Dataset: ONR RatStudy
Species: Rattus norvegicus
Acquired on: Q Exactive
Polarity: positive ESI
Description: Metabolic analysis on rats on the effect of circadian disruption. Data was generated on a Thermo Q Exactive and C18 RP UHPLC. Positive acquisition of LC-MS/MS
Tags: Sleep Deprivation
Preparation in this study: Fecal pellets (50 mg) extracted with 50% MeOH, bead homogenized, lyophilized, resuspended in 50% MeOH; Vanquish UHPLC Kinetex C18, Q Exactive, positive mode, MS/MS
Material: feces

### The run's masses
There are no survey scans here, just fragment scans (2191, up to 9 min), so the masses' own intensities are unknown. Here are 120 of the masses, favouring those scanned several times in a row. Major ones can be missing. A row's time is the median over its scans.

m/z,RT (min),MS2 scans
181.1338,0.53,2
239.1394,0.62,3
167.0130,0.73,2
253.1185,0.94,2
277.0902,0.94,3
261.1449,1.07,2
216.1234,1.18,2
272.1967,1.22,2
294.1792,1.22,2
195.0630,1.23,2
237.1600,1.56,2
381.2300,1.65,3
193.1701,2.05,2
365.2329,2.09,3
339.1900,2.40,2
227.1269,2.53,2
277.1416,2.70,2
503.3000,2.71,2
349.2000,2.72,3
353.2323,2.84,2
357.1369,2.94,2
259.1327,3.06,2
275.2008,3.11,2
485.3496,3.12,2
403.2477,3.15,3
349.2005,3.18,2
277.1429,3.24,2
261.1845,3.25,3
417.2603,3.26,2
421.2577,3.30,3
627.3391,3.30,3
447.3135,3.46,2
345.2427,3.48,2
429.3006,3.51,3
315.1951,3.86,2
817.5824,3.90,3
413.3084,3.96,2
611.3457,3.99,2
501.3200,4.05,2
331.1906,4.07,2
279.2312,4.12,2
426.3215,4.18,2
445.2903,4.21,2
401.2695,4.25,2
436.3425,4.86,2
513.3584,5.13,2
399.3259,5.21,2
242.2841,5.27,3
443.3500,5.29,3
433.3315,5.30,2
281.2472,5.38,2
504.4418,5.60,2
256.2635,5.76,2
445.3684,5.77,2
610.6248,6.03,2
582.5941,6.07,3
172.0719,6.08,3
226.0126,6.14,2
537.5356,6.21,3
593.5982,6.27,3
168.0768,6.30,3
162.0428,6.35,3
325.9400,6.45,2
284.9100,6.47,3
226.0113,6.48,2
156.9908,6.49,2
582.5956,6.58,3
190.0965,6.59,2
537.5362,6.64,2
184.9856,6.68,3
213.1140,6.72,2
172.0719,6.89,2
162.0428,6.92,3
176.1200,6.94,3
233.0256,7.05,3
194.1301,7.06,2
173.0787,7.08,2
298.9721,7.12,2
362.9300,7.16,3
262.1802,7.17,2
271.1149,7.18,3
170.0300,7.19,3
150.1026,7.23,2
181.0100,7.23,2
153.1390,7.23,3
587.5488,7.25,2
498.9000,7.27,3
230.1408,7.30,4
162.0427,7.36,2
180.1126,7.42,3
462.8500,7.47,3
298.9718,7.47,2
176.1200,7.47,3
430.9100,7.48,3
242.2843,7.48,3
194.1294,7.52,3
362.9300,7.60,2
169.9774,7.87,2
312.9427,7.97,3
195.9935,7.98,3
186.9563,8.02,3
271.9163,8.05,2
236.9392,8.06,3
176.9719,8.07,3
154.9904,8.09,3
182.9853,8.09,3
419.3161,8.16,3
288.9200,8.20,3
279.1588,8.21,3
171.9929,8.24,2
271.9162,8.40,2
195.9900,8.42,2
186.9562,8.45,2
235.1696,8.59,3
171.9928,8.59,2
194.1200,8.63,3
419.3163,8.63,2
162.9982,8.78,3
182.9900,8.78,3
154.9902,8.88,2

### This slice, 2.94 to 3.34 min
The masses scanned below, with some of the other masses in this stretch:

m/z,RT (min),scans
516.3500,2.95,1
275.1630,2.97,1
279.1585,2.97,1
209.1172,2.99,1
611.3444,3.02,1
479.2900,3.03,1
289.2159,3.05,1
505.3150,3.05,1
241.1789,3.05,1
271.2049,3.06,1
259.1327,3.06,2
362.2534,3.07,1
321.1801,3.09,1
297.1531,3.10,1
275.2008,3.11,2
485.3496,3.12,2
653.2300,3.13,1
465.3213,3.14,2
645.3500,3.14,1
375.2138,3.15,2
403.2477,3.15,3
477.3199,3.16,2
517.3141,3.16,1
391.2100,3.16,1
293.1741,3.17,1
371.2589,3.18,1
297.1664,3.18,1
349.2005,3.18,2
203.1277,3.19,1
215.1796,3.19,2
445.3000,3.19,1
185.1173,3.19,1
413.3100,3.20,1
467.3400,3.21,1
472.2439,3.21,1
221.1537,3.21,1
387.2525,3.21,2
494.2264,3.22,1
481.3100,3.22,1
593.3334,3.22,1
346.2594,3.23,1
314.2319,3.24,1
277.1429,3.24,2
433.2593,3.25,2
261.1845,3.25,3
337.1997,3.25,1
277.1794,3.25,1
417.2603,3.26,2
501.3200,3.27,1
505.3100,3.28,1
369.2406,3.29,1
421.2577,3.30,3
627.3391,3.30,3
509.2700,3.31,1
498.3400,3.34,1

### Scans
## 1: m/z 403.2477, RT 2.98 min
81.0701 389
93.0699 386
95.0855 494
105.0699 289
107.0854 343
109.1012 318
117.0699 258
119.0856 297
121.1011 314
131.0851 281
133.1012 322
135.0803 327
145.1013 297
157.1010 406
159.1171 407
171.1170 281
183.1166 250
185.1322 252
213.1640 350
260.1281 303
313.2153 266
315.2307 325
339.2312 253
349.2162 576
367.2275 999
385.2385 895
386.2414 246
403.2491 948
Precursor loses H2O to 385.2385, 2 H2O to 367.2275, 3 H2O to 349.2162, CH2O2 + H2O to 339.2312. Fragments with one fitting formula: 171.1170 C13H15+, 159.1171 C12H15+, 157.1010 C12H13+, 145.1013 C11H13+, 133.1012 C10H13+, 131.0851 C10H11+, 119.0856 C9H11+, 117.0699 C9H9+, 109.1012 C8H13+, 107.0854 C8H11+, 105.0699 C8H9+, 95.0855 C7H11+, 93.0699 C7H9+, 81.0701 C6H9+. No confident formula. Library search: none.

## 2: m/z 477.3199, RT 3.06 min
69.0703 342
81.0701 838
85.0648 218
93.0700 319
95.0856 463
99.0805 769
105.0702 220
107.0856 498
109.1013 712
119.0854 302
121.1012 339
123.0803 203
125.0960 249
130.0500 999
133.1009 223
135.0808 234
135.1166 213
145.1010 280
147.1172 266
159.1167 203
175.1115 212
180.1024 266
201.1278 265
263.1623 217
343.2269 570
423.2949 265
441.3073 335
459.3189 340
Fragments with one fitting formula: 159.1167 C12H15+, 147.1172 C11H15+, 145.1010 C11H13+, 135.1166 C10H15+, 135.0808 C9H11O+, 133.1009 C10H13+, 130.0500 C5H8NO3+, 119.0854 C9H11+, 109.1013 C8H13+, 107.0856 C8H11+, 105.0702 C8H9+, 95.0856 C7H11+, 93.0700 C7H9+, 81.0701 C6H9+, 69.0703 C5H9+. No confident formula. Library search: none.

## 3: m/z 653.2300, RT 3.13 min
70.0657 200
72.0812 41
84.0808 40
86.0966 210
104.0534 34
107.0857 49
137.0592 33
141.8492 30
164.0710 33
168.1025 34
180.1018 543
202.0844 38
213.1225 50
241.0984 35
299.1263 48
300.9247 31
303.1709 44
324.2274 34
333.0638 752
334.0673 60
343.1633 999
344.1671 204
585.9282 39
Fragments with one fitting formula: 86.0966 C5H12N+, 70.0657 C4H8N+. No confident formula. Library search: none.

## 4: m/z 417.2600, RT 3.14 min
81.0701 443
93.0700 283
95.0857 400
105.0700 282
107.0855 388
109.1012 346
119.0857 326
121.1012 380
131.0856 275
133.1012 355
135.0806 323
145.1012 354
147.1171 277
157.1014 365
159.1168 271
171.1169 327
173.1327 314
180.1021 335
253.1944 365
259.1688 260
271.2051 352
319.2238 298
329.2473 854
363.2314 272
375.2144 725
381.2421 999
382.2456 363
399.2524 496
Precursor loses C3H6 to 375.2144. Fragments with one fitting formula: 173.1327 C13H17+, 171.1169 C13H15+, 159.1168 C12H15+, 157.1014 C12H13+, 147.1171 C11H15+, 145.1012 C11H13+, 133.1012 C10H13+, 131.0856 C10H11+, 119.0857 C9H11+, 109.1012 C8H13+, 107.0855 C8H11+, 105.0700 C8H9+, 95.0857 C7H11+, 93.0700 C7H9+, 81.0701 C6H9+. Candidate ion formulas, none certain: C23H38NaO5+, score 0.16. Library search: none.

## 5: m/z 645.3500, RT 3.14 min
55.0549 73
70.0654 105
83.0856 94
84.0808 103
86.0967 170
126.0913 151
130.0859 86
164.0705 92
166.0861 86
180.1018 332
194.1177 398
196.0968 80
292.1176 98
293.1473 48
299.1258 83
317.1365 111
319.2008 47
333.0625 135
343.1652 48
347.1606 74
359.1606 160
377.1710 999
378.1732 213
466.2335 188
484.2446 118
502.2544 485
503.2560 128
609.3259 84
Ion C33H49N4O9+, likely [M+H]+ of C33H48N4O9; structure open.
Peak assignments:
55.0549 C4H7+
70.0654 C4H8N+
83.0856 C6H11+
84.0808 C5H10N+
86.0967 C5H12N+
126.0913 C7H12NO+
130.0859 C6H12NO2+
164.0705 C9H10NO2+
166.0861 C9H12NO2+
180.1018 C10H14NO2+
194.1177 C11H16NO2+
196.0968 C10H14NO3+
292.1176 C15H18NO5+
319.2008 C18H27N2O3+
343.1652 C19H23N2O4+
347.1606 C18H23N2O5+
359.1606 C19H23N2O5+
377.1710 C19H25N2O6+
466.2335 C26H32N3O5+
484.2446 C26H34N3O6+
502.2544 C26H36N3O7+
609.3259 C33H45N4O7+ (loss of 2 H2O)

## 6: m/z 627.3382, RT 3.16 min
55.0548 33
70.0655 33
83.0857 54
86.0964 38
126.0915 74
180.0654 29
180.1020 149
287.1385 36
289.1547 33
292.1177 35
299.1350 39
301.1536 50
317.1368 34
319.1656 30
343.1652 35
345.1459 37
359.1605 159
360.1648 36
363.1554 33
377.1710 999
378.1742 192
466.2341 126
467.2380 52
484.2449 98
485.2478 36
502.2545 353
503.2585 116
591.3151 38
Tentative composition C33H47N4O8+.
Peak assignments:
83.0857 C6H11+
126.0915 C7H12NO+
180.1020 C10H14NO2+
301.1536 C17H21N2O3+
359.1605 C19H23N2O5+
377.1710 C19H25N2O6+
466.2341 C26H32N3O5+
484.2449 C26H34N3O6+
502.2545 C26H36N3O7+

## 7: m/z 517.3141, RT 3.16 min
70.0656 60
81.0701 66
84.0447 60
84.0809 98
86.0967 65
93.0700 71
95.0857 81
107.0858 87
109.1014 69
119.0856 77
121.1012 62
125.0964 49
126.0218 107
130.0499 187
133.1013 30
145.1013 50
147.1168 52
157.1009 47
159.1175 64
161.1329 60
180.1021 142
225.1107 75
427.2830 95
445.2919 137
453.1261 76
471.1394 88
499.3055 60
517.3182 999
Precursor loses H2O to 499.3055. Fragments with one fitting formula: 161.1329 C12H17+, 159.1175 C12H15+, 157.1009 C12H13+, 147.1168 C11H15+, 145.1013 C11H13+, 133.1013 C10H13+, 130.0499 C5H8NO3+, 125.0964 C8H13O+, 119.0856 C9H11+, 109.1014 C8H13+, 107.0858 C8H11+, 95.0857 C7H11+, 93.0700 C7H9+, 86.0967 C5H12N+, 84.0809 C5H10N+, 84.0447 C4H6NO+, 81.0701 C6H9+, 70.0656 C4H8N+. No confident formula. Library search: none.

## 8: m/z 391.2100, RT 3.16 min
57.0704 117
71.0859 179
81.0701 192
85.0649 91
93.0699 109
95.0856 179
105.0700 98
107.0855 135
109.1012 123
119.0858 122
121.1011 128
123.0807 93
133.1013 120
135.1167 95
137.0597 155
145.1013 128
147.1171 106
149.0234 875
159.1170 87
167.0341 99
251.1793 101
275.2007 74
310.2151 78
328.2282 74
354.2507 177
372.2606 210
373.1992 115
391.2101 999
Tentative composition C20H32NaO6+. A better scan would help confirm this.
Peak assignments:
57.0704 C4H9+
71.0859 C5H11+
81.0701 C6H9+
85.0649 C5H9O+
93.0699 C7H9+
95.0856 C7H11+
105.0700 C8H9+
107.0855 C8H11+
109.1012 C8H13+
119.0858 C9H11+
123.0807 C8H11O+
133.1013 C10H13+
135.1167 C10H15+
137.0597 C8H9O2+
145.1013 C11H13+
147.1171 C11H15+
149.0234 C8H5O3+
159.1170 C12H15+
167.0341 C8H7O4+
251.1793 C19H23+
275.2007 C18H27O2+
373.1992 C20H30NaO5+ (loss of H2O)
391.2101 C20H32NaO6+ (precursor)

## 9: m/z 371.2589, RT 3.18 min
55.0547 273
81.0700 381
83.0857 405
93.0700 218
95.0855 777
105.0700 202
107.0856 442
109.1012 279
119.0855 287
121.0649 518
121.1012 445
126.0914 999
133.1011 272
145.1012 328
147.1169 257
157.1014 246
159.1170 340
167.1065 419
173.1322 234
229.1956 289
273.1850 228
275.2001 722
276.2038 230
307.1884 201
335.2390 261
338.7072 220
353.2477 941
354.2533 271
Precursor loses H2O to 353.2477, 2 H2O to 335.2390. Fragments with one fitting formula: 173.1322 C13H17+, 159.1170 C12H15+, 157.1014 C12H13+, 147.1169 C11H15+, 145.1012 C11H13+, 133.1011 C10H13+, 119.0855 C9H11+, 109.1012 C8H13+, 107.0856 C8H11+, 105.0700 C8H9+, 95.0855 C7H11+, 93.0700 C7H9+, 83.0857 C6H11+, 81.0700 C6H9+, 55.0547 C4H7+. No confident formula. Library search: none.

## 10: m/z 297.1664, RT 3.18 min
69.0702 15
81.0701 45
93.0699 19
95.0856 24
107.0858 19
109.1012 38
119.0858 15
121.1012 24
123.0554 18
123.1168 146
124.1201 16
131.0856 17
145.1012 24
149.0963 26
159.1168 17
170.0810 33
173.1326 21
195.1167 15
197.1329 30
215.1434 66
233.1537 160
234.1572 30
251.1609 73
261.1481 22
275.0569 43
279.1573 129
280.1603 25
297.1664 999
Tentative composition C14H26NaO5+. A better scan would help confirm this.
Peak assignments:
69.0702 C5H9+
81.0701 C6H9+
93.0699 C7H9+
95.0856 C7H11+
107.0858 C8H11+
109.1012 C8H13+
119.0858 C9H11+
123.1168 C9H15+
131.0856 C10H11+
145.1012 C11H13+
149.0963 C10H13O+
159.1168 C12H15+
173.1326 C13H17+
251.1609 C13H24NaO3+ (loss of CH2O2)
279.1573 C14H24NaO4+ (loss of H2O)
297.1664 C14H26NaO5+ (precursor)

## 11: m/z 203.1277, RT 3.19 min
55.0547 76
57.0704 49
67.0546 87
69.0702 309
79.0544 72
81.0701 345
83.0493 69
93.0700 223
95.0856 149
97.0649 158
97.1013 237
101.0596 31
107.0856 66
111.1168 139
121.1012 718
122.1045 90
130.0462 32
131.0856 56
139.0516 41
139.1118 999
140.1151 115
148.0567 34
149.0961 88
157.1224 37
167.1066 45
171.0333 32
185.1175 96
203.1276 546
Sebacic acid, C10H18O4, [M+H]+, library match (level 2). SMILES O=C(O)CCCCCCCCC(=O)O. (Fatty Acyls).
Peak assignments:
55.0547 C4H7+
67.0546 C5H7+
69.0702 C5H9+
79.0544 C6H7+
81.0701 C6H9+
83.0493 C5H7O+
93.0700 C7H9+
95.0856 C7H11+
97.0649 C6H9O+
97.1013 C7H13+
107.0856 C8H11+
111.1168 C8H15+ (loss of C2H4O4)
131.0856 C10H11+
139.1118 C9H15O+ (loss of CH2O2 + H2O)
149.0961 C10H13O+ (loss of 3 H2O)
203.1276 C10H19O4+ (precursor)

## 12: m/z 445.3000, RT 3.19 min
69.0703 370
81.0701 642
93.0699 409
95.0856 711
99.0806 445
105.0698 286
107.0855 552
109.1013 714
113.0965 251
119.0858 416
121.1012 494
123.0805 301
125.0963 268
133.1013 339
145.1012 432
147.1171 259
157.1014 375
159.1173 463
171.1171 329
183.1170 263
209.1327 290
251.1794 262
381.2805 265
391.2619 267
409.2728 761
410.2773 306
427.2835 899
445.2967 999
Fragments with one fitting formula: 171.1171 C13H15+, 159.1173 C12H15+, 157.1014 C12H13+, 147.1171 C11H15+, 145.1012 C11H13+, 133.1013 C10H13+, 119.0858 C9H11+, 113.0965 C7H13O+, 109.1013 C8H13+, 107.0855 C8H11+, 105.0698 C8H9+, 95.0856 C7H11+, 93.0699 C7H9+, 81.0701 C6H9+, 69.0703 C5H9+. No confident formula. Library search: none.

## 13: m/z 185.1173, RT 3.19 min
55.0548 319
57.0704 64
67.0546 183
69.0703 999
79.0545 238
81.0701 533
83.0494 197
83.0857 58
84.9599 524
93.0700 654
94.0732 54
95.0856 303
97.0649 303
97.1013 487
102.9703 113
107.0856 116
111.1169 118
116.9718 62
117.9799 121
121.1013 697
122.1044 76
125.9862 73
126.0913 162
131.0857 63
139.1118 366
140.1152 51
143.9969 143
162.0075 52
Comes out with scan 11, and the two masses fit one molecule, C10H18O4, as [M+H]+ there and [M+H-H2O]+ here. So this ion is probably C10H17O3+.
Peak assignments:
55.0548 C4H7+
57.0704 C4H9+
67.0546 C5H7+
69.0703 C5H9+
79.0545 C6H7+
81.0701 C6H9+
83.0494 C5H7O+
83.0857 C6H11+
93.0700 C7H9+ (loss of C3H8O3)
95.0856 C7H11+ (loss of C3H6O3)
97.0649 C6H9O+ (loss of C4H8O2)
97.1013 C7H13+ (loss of C3H4O3)
107.0856 C8H11+ (loss of C2H6O3)
111.1169 C8H15+ (loss of C2H2O3)
131.0857 C10H11+ (loss of 3 H2O)
139.1118 C9H15O+ (loss of CH2O2)
Structure candidates, most likely first:
Sebacic acid, O=C(O)CCCCCCCCC(=O)O as [M+H-H2O]+ 0.18
oxacycloundecane-2,11-dione, O=C1CCCCCCCCC(=O)O1 as [M+H]+ 0.03
something else 0.79

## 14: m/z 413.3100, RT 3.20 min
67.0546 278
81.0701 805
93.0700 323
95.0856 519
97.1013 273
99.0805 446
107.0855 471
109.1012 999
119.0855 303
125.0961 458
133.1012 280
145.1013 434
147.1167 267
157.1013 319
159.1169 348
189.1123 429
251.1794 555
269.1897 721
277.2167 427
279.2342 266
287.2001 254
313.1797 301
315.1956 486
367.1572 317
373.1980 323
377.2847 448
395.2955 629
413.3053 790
Fragments with one fitting formula: 159.1169 C12H15+, 157.1013 C12H13+, 147.1167 C11H15+, 145.1013 C11H13+, 133.1012 C10H13+, 119.0855 C9H11+, 109.1012 C8H13+, 107.0855 C8H11+, 97.1013 C7H13+, 95.0856 C7H11+, 93.0700 C7H9+, 81.0701 C6H9+, 67.0546 C5H7+. Candidate ion formulas, none certain: C21H41N4O4+, score 0.37. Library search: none.

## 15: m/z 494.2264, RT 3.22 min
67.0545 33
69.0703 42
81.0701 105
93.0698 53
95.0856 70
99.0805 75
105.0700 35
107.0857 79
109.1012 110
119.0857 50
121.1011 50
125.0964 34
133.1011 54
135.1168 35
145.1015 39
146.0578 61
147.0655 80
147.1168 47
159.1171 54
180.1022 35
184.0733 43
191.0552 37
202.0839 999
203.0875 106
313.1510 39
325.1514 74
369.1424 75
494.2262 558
Fragments with one fitting formula: 159.1171 C12H15+, 133.1011 C10H13+, 109.1012 C8H13+, 107.0857 C8H11+, 95.0856 C7H11+, 93.0698 C7H9+, 81.0701 C6H9+. No confident formula. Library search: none.

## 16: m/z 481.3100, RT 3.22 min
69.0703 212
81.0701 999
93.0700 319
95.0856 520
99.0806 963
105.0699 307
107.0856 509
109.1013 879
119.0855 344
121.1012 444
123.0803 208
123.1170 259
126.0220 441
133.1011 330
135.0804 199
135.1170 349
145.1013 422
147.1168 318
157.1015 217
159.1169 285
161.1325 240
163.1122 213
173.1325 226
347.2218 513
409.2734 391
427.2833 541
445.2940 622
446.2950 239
Fragments with one fitting formula: 173.1325 C13H17+, 163.1122 C11H15O+, 161.1325 C12H17+, 159.1169 C12H15+, 157.1015 C12H13+, 147.1168 C11H15+, 145.1013 C11H13+, 135.1170 C10H15+, 133.1011 C10H13+, 123.1170 C9H15+, 119.0855 C9H11+, 109.1013 C8H13+, 107.0856 C8H11+, 105.0699 C8H9+, 95.0856 C7H11+, 93.0700 C7H9+, 81.0701 C6H9+, 69.0703 C5H9+. No confident formula. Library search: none.

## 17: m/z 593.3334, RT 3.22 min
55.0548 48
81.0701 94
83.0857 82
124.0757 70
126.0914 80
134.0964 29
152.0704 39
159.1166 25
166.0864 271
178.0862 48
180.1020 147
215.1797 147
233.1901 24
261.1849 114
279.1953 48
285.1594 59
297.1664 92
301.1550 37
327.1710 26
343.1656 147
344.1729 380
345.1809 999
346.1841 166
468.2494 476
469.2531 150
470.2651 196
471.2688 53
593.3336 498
Tentatively Urobilinogen, CCC1=C(C)C(Cc2[nH]c(Cc3[nH]c(CC4NC(=O)C(C)=C4CC)c(C)c3CCC(=O)O)c(CCC(=O)O)c2C)NC1=O (C33H44N4O6, [M+H]+). Class: Tetrapyrroles and derivatives.
Peak assignments:
55.0548 C4H7+
81.0701 C6H9+
83.0857 C6H11+
124.0757 C7H10NO+
126.0914 C7H12NO+
166.0864 C9H12NO2+
178.0862 C10H12NO2+
180.1020 C10H14NO2+
215.1797 C16H23+
261.1849 C17H25O2+
279.1953 C17H27O3+
285.1594 C17H21N2O2+
343.1656 C19H23N2O4+
344.1729 C19H24N2O4+•
345.1809 C19H25N2O4+
468.2494 C26H34N3O5+
470.2651 C26H36N3O5+
593.3336 C33H45N4O6+ (precursor)
Structure candidates for C33H44N4O6 [M+H]+, most likely first:
Urobilinogen, CCC1=C(C)C(Cc2[nH]c(Cc3[nH]c(CC4NC(=O)C(C)=C4CC)c(C)c3CCC(=O)O)c(CCC(=O)O)c2C)NC1=O 0.52
something else 0.48

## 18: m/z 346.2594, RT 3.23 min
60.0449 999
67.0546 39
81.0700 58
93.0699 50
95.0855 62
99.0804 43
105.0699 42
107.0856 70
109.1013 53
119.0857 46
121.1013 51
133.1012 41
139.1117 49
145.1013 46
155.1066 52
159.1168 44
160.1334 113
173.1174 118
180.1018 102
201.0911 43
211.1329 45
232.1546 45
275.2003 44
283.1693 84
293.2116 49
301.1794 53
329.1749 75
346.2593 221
Tentative composition C18H36NO5+. A better scan would help confirm this.
Peak assignments:
60.0449 C2H6NO+
81.0700 C6H9+
93.0699 C7H9+
95.0855 C7H11+
99.0804 C6H11O+
105.0699 C8H9+
107.0856 C8H11+
109.1013 C8H13+
119.0857 C9H11+
133.1012 C10H13+
139.1117 C9H15O+
145.1013 C11H13+
155.1066 C9H15O2+
159.1168 C12H15+
160.1334 C8H18NO2+
173.1174 C9H17O3+
180.1018 C10H14NO2+
232.1546 C11H22NO4+
275.2003 C18H27O2+
293.2116 C18H29O3+ (loss of 2 H2O + NH3)
346.2593 C18H36NO5+ (precursor)

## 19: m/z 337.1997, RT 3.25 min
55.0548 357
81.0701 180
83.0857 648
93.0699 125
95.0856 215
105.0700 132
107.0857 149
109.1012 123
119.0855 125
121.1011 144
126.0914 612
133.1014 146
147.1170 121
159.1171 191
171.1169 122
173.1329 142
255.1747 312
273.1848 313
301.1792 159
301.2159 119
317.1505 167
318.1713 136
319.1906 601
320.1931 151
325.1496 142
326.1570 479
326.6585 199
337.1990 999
Tentative composition C19H29O5+.
Peak assignments:
55.0548 C4H7+
81.0701 C6H9+
83.0857 C6H11+
93.0699 C7H9+
95.0856 C7H11+
105.0700 C8H9+
107.0857 C8H11+
109.1012 C8H13+
119.0855 C9H11+
133.1014 C10H13+
147.1170 C11H15+
159.1171 C12H15+
171.1169 C13H15+
173.1329 C13H17+
255.1747 C18H23O+
273.1848 C18H25O2+ (loss of CH2O2 + H2O)
301.1792 C19H25O3+ (loss of 2 H2O)
319.1906 C19H27O4+ (loss of H2O)
337.1990 C19H29O5+ (precursor)

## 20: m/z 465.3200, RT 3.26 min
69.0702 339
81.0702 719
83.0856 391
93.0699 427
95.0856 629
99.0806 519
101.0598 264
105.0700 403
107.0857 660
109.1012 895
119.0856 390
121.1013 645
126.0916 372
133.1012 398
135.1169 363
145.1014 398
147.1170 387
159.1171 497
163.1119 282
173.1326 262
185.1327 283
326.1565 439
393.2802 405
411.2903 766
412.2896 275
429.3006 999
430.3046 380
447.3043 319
Ion C27H45O6+, likely [M+H]+ of C27H44O6; structure open.
Peak assignments:
69.0702 C5H9+
81.0702 C6H9+
83.0856 C6H11+
93.0699 C7H9+
95.0856 C7H11+
99.0806 C6H11O+
101.0598 C5H9O2+
105.0700 C8H9+
107.0857 C8H11+
109.1012 C8H13+
119.0856 C9H11+
133.1012 C10H13+
135.1169 C10H15+
145.1014 C11H13+
147.1170 C11H15+
159.1171 C12H15+
163.1119 C11H15O+
173.1326 C13H17+
185.1327 C14H17+
393.2802 C27H37O2+
411.2903 C27H39O3+ (loss of 3 H2O)
429.3006 C27H41O4+ (loss of 2 H2O)
Structure candidates for C27H44O6 [M+H]+, most likely first:
Ecdysone, CC(C(O)CCC(C)(C)O)C1CCC2(O)C3=CC(=O)C4CC(O)C(O)CC4(C)C3CCC12C 0.11
2-Deoxy-20-hydroxyecdysone, CC(C)(O)CCC(O)C(C)(O)C1CCC2(O)C3=CC(=O)C4CC(O)CCC4(C)C3CCC12C 0.04
something else 0.85

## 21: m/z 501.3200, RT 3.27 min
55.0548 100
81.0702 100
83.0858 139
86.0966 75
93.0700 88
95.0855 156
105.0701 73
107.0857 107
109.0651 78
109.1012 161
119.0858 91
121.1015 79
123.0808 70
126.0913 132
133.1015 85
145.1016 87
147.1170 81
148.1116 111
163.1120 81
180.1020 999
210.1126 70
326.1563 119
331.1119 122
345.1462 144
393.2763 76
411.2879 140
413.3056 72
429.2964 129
Tentative composition C28H46NaO6+. Another ion of the same compound would help confirm this. Some main peaks are unassigned, so the spectrum may be mixed.

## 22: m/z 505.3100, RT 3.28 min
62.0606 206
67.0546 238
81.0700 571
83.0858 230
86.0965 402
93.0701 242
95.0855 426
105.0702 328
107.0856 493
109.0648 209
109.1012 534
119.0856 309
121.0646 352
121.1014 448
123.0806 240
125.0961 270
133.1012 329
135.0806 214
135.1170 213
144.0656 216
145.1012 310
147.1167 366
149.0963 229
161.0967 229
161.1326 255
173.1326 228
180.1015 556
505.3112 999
Fragments with one fitting formula: 173.1326 C13H17+, 161.1326 C12H17+, 147.1167 C11H15+, 145.1012 C11H13+, 144.0656 C6H10NO3+, 135.1170 C10H15+, 133.1012 C10H13+, 119.0856 C9H11+, 109.1012 C8H13+, 107.0856 C8H11+, 105.0702 C8H9+, 95.0855 C7H11+, 93.0701 C7H9+, 86.0965 C5H12N+, 83.0858 C6H11+, 81.0700 C6H9+, 67.0546 C5H7+, 62.0606 C2H8NO+. Candidate ion formulas, none certain: C28H45N2O4S+, score 0.27. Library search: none.

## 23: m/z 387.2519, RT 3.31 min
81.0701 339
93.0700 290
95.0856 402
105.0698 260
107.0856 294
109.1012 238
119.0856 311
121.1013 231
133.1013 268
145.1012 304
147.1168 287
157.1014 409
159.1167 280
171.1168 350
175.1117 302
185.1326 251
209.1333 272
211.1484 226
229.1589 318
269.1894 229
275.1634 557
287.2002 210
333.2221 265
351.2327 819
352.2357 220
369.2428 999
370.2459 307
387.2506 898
The ion is C24H35O4+. A better scan would help confirm this.
Peak assignments:
81.0701 C6H9+
93.0700 C7H9+
95.0856 C7H11+
105.0698 C8H9+
107.0856 C8H11+
109.1012 C8H13+
119.0856 C9H11+
133.1013 C10H13+
145.1012 C11H13+
147.1168 C11H15+
157.1014 C12H13+
159.1167 C12H15+
171.1168 C13H15+
175.1117 C12H15O+
185.1326 C14H17+
209.1333 C16H17+
211.1484 C16H19+
229.1589 C16H21O+
269.1894 C19H25O+
275.1634 C17H23O3+
287.2002 C19H27O2+
333.2221 C24H29O+ (loss of 3 H2O)
351.2327 C24H31O2+ (loss of 2 H2O)
369.2428 C24H33O3+ (loss of H2O)
387.2506 C24H35O4+ (precursor)

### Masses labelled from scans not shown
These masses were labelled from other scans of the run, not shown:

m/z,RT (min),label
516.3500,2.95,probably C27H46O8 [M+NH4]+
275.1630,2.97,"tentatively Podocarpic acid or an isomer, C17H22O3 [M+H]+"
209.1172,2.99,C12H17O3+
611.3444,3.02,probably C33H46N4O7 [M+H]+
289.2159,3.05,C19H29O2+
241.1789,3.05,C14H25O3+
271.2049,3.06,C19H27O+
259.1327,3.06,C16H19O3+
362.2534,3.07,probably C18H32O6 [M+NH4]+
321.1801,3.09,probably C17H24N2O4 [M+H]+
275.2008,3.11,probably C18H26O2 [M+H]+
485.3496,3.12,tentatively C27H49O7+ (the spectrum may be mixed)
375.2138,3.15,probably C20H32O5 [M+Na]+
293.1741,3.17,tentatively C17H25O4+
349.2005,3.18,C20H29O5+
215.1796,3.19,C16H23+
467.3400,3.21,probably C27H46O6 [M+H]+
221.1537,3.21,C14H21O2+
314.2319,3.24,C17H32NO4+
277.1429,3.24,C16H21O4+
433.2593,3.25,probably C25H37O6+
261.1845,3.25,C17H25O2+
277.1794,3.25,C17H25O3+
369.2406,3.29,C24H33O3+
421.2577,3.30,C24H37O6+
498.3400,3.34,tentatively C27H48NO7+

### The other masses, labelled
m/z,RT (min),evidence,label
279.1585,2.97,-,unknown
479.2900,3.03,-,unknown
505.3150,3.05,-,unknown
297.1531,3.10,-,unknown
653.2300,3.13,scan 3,unknown
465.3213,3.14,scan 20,probably C27H44O6 [M+H]+
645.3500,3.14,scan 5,probably C33H48N4O9 [M+H]+
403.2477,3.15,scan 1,unknown
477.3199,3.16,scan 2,unknown
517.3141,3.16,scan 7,unknown
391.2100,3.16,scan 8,tentatively C20H32NaO6+
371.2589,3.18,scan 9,unknown
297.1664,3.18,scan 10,tentatively C14H26NaO5+
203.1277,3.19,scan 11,"putatively Sebacic acid, C10H18O4 [M+H]+"
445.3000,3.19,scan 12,unknown
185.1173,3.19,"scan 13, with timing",probably [M+H-H2O]+ of the molecule that gives 203.1277 (putatively Sebacic acid)
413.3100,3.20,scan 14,unknown
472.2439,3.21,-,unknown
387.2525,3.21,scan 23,probably C24H35O4+
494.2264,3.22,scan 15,unknown
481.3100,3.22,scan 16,unknown
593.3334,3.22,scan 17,"tentatively Urobilinogen, C33H44N4O6 [M+H]+"
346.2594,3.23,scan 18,tentatively C18H36NO5+
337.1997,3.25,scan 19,tentatively C19H29O5+
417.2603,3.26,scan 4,unknown
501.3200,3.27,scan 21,tentatively C28H46NaO6+ (the spectrum may be mixed)
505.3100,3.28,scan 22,unknown
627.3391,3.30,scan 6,tentatively C33H47N4O8+
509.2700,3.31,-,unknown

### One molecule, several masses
- At 3.19 min, 2 masses probably come from one molecule, putatively Sebacic acid (C10H18O4): 203.1277 [M+H]+ and 185.1173 [M+H-H2O]+.